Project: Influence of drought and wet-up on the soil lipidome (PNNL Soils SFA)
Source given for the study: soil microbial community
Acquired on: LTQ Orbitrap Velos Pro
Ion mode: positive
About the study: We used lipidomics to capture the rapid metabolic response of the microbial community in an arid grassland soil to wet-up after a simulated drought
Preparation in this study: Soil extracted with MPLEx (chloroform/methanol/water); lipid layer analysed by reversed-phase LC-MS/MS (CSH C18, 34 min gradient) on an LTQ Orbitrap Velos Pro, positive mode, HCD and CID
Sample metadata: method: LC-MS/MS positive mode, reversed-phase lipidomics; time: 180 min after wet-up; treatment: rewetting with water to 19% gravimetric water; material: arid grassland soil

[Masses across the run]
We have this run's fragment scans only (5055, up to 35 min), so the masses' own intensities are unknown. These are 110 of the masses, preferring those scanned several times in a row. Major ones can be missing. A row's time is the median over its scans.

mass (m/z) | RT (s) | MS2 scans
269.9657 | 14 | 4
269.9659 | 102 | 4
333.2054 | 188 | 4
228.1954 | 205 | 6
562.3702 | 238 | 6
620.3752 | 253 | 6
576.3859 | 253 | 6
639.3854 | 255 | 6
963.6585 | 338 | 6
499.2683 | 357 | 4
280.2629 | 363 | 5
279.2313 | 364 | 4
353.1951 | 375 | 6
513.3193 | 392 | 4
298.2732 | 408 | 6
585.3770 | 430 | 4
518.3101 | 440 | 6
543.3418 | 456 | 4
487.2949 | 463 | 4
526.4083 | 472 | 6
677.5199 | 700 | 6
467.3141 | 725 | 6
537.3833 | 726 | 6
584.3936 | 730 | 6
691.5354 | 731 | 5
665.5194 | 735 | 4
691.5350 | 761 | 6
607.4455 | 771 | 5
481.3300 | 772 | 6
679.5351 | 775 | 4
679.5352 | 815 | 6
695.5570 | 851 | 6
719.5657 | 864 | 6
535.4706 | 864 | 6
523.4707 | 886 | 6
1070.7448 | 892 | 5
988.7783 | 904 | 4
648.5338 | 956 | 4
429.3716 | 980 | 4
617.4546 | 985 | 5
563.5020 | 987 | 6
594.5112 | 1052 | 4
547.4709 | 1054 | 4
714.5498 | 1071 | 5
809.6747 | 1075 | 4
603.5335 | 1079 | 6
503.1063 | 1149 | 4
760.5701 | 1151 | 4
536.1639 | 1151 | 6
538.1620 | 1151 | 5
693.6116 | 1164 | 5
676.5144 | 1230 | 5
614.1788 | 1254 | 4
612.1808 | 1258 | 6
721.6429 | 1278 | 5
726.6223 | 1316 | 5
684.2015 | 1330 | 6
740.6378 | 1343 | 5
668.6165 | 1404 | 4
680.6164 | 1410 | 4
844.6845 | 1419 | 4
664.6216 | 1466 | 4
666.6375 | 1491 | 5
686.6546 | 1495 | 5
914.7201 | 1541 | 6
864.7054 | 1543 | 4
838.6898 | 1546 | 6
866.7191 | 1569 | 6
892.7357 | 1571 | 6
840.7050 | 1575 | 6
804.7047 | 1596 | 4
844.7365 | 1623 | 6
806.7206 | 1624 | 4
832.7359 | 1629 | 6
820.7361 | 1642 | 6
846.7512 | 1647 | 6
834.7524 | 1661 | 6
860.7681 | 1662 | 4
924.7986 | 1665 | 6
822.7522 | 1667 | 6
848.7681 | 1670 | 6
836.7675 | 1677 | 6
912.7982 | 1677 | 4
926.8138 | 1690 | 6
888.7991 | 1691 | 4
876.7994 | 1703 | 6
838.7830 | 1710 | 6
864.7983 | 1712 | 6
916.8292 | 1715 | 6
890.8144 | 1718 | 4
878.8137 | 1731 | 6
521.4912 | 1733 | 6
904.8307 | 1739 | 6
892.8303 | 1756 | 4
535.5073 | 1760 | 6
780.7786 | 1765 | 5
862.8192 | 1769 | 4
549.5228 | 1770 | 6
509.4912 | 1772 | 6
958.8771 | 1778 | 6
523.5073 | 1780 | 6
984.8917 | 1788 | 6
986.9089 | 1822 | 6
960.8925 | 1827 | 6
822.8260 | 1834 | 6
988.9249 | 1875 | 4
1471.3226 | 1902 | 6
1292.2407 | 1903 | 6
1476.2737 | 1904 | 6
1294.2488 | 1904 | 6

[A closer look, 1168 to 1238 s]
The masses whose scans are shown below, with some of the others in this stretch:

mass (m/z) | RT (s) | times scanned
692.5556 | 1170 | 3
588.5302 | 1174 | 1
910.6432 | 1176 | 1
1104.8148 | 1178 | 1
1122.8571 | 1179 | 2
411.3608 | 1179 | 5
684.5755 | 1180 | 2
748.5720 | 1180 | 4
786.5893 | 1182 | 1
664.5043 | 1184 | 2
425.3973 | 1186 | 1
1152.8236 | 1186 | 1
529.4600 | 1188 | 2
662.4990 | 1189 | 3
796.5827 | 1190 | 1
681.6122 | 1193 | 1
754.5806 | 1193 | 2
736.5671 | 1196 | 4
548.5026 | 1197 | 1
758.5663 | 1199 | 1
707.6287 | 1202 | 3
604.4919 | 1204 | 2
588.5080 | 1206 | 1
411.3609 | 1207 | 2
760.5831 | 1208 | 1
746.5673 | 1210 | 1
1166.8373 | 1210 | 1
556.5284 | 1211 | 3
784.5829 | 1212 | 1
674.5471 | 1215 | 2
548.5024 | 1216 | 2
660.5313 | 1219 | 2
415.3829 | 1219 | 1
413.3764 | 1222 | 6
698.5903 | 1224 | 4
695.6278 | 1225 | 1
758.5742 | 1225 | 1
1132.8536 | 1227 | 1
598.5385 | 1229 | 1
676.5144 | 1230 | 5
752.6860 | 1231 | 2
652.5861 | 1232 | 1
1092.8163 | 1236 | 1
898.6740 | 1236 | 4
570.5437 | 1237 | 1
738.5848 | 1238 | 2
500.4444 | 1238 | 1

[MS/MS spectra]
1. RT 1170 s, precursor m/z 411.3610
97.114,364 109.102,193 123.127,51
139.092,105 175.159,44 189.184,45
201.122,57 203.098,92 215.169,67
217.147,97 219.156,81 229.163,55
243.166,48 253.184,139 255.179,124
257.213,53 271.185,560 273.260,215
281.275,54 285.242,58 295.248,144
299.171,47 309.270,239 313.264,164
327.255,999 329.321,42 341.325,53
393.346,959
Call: Tentative composition C29H47O+. A better scan would help confirm this. Some main peaks are unassigned, so the spectrum may be mixed.

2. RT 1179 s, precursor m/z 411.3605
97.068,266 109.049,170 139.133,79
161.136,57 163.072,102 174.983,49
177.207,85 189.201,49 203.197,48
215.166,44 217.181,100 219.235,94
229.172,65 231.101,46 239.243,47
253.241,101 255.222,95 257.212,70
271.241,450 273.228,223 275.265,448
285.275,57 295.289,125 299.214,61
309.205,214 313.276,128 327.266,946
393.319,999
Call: The ion is C29H47O+. A better scan would help confirm this. Some main peaks are unassigned, so the spectrum may be mixed.

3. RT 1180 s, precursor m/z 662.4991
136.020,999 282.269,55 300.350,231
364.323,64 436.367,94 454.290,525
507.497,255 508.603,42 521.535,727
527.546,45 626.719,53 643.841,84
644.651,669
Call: Likely inorganic or metal-containing ion. A better scan would help confirm this. Confidence 0.78.

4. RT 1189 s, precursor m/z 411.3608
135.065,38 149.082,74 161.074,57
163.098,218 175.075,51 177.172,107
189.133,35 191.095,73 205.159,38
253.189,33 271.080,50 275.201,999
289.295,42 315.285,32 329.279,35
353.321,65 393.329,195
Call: The ion is C29H47O+. A better scan would help confirm this. Some main peaks are unassigned, so the spectrum may be mixed.

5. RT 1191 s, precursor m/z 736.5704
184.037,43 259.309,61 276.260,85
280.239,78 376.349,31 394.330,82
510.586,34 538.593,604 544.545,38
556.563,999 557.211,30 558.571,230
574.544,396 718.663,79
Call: Likely formula C43H77NO8 ([M+H]+, ion C43H78NO8+). A better scan would help confirm this. Confidence 0.84.

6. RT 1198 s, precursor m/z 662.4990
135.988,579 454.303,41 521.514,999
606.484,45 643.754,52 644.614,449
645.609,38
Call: Likely inorganic or metal-containing ion. A better scan would help confirm this. Confidence 0.78.

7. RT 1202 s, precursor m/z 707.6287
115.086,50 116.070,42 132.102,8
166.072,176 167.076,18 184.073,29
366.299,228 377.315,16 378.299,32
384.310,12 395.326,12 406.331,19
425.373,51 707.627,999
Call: Peaks explained: 425.373 C25H49N2O3+, 406.331 C25H44NO3+, 378.299 C23H40NO3+, 366.299 C22H40NO3+, 116.070 C5H10NO2+, 115.086 C5H11N2O+. Tentative composition C43H83N2O5+. Confidence 0.56.
Possible structures for C43H82N2O5 [M+H]+ (probability): CCCCCCCCC=CCCCCCCCC(=O)OC(CCCCCCCCCCC)CCCCCCCC(=O)NC(CCCN)C(=O)O (0.41); CCCCCCCCC=CC(CCCCCCC(=O)NC(CCCN)C(=O)O)OC(=O)CCCCCCCCCCCCCCCCCCC (0.05); other (0.54)

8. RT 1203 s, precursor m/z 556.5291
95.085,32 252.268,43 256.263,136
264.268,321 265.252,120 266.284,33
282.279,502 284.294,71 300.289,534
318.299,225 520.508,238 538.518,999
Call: Fragments: 538.518 C34H68NO3+, 520.508 C34H66NO2+, 318.299 C18H40NO3+, 300.289 C18H38NO2+, 282.279 C18H36NO+, 264.268 C18H34N+. The ion is C34H70NO4+. Confidence 1.00. Likely class: Sphingolipids.

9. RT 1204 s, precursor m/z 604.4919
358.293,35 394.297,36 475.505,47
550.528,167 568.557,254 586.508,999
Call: The ion is C37H66NO5+. A better scan would help confirm this. Some main peaks are unassigned, so the spectrum may be mixed.

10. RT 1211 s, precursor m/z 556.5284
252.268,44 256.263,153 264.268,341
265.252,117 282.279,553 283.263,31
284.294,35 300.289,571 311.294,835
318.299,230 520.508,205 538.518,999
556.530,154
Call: Neutral losses: H2O to 538.518, 2 H2O to 520.508. Assigned ions: 538.518 C34H68NO3+, 311.294 C20H39O2+, 300.289 C18H38NO2+, 282.279 C18H36NO+. Likely formula C34H69NO4 ([M+H]+, ion C34H70NO4+). Confidence 0.73.

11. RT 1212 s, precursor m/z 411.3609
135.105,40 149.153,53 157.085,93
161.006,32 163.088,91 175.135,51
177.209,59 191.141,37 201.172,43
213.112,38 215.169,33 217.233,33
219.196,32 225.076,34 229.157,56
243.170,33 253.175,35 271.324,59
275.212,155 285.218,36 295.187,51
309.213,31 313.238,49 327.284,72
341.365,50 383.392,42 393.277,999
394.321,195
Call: Tentative composition C29H47O+. A better scan would help confirm this.

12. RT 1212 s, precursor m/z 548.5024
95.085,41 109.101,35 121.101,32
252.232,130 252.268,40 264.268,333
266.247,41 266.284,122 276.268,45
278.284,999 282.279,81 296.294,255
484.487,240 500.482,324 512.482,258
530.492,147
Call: Peaks explained: 512.482 C35H62NO+, 500.482 C34H62NO+, 484.487 C34H62N+, 296.294 C19H38NO+, 278.284 C19H36N+, 264.268 C18H34N+. Lipid: Cer 35:3;O2 (C35H65NO3, [M+H]+).

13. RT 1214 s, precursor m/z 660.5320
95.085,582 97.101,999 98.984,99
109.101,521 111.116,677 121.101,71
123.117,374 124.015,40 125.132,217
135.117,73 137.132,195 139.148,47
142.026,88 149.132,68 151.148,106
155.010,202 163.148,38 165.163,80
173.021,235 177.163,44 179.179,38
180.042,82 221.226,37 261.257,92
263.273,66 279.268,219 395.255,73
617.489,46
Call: Assigned product ions: 111.116 C8H15+, 97.101 C7H13+. Tentative composition C37H75NO6P+. Confidence 0.87.

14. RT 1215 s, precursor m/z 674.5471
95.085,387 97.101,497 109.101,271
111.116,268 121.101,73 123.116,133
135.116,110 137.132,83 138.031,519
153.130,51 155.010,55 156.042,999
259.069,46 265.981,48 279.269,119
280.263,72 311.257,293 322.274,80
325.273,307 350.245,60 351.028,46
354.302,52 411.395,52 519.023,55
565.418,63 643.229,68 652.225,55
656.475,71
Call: Fragments: 156.042 C3H11NO4P+, 138.031 C3H9NO3P+, 97.101 C7H13+. Likely formula C38H76NO6P ([M+H]+, ion C38H77NO6P+). Confidence 0.80.

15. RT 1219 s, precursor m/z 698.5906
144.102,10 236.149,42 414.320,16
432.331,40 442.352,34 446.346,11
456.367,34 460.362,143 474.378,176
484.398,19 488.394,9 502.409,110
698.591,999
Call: Peaks explained: 502.409 C28H56NO6+, 474.378 C26H52NO6+, 460.362 C25H50NO6+. DGTS or DGTA betaine lipid; DGTS 31:0; C41H79NO7; [M+H]+.

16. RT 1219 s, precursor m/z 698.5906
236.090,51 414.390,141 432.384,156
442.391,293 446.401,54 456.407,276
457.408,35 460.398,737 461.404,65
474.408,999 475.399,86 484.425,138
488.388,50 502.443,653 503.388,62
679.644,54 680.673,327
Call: The ion is C41H80NO7+. A better scan would help confirm this.

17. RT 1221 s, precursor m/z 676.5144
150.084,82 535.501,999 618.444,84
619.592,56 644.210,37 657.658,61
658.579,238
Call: Likely inorganic or metal-containing ion. A better scan would help confirm this. Confidence 0.78.

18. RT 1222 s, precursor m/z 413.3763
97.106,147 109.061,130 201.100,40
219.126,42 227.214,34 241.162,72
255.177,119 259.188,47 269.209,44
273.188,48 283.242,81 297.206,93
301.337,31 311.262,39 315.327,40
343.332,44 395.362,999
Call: Tentative composition C29H49O+.

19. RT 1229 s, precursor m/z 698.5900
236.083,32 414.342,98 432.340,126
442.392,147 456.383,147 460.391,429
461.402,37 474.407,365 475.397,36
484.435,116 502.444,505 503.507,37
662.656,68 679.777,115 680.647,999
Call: The ion is C41H80NO7+. A better scan would help confirm this.

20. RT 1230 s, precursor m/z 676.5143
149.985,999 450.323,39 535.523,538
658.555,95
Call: Likely inorganic or metal-containing ion. Confidence 0.65.

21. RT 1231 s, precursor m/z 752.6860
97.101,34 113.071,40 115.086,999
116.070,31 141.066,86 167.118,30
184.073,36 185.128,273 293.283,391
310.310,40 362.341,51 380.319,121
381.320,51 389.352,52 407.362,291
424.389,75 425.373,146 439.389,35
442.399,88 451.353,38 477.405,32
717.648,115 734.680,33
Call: Neutral losses: H2O + NH3 to 717.648. Fragments with one fitting formula: 141.066 C6H9N2O2+, 115.086 C5H11N2O+.

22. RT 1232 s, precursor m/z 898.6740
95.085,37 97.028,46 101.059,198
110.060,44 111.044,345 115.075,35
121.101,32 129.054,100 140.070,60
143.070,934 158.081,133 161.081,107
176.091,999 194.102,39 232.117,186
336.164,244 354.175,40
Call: Fragments with one fitting formula: 161.081 C7H13O4+, 158.081 C7H12NO3+, 143.070 C7H11O3+, 111.044 C6H7O2+, 101.059 C5H9O2+.

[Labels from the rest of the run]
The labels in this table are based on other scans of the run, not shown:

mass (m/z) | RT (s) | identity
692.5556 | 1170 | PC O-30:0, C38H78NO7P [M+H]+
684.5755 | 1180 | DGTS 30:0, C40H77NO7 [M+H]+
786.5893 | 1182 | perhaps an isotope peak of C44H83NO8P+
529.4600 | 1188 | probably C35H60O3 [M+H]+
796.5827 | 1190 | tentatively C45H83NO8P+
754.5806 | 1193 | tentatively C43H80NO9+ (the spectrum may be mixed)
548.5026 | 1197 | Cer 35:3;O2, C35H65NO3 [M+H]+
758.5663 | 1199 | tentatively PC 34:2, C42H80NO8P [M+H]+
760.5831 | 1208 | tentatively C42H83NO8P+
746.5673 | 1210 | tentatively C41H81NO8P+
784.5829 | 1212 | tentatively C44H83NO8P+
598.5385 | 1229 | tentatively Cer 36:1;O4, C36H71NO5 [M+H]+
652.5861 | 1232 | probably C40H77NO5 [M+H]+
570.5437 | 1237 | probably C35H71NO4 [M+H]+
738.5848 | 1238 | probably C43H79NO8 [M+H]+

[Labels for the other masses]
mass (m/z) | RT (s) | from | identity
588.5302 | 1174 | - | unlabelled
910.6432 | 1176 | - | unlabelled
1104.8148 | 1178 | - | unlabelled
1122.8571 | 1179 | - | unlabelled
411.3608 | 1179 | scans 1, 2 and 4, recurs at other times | tentatively C29H47O+ (the spectrum may be mixed) (perhaps background, or a peak's tail)
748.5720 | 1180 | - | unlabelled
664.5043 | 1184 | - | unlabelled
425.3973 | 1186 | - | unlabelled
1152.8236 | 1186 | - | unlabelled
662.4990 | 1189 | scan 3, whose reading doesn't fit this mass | unlabelled
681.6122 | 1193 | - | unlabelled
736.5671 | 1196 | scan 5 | probably C43H77NO8 [M+H]+
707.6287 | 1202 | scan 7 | tentatively C43H83N2O5+
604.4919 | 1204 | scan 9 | probably C37H66NO5+ (the spectrum may be mixed)
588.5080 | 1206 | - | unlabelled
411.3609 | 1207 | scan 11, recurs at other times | tentatively C29H47O+ (perhaps background, or a peak's tail)
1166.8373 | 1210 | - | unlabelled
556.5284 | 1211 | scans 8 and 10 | probably C34H69NO4 [M+H]+
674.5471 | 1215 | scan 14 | probably C38H76NO6P [M+H]+
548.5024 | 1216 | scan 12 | Cer 35:3;O2, C35H65NO3 [M+H]+
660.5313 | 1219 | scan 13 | tentatively C37H75NO6P+
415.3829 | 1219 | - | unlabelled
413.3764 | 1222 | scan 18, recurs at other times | tentatively C29H49O+ (perhaps background, or a peak's tail)
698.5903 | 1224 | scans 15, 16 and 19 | DGTS 31:0, C41H79NO7 [M+H]+
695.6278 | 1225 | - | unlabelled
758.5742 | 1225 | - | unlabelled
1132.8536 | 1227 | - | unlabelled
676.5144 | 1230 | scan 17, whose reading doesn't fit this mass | unlabelled
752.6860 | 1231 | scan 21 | unlabelled
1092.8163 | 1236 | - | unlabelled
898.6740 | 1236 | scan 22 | unlabelled
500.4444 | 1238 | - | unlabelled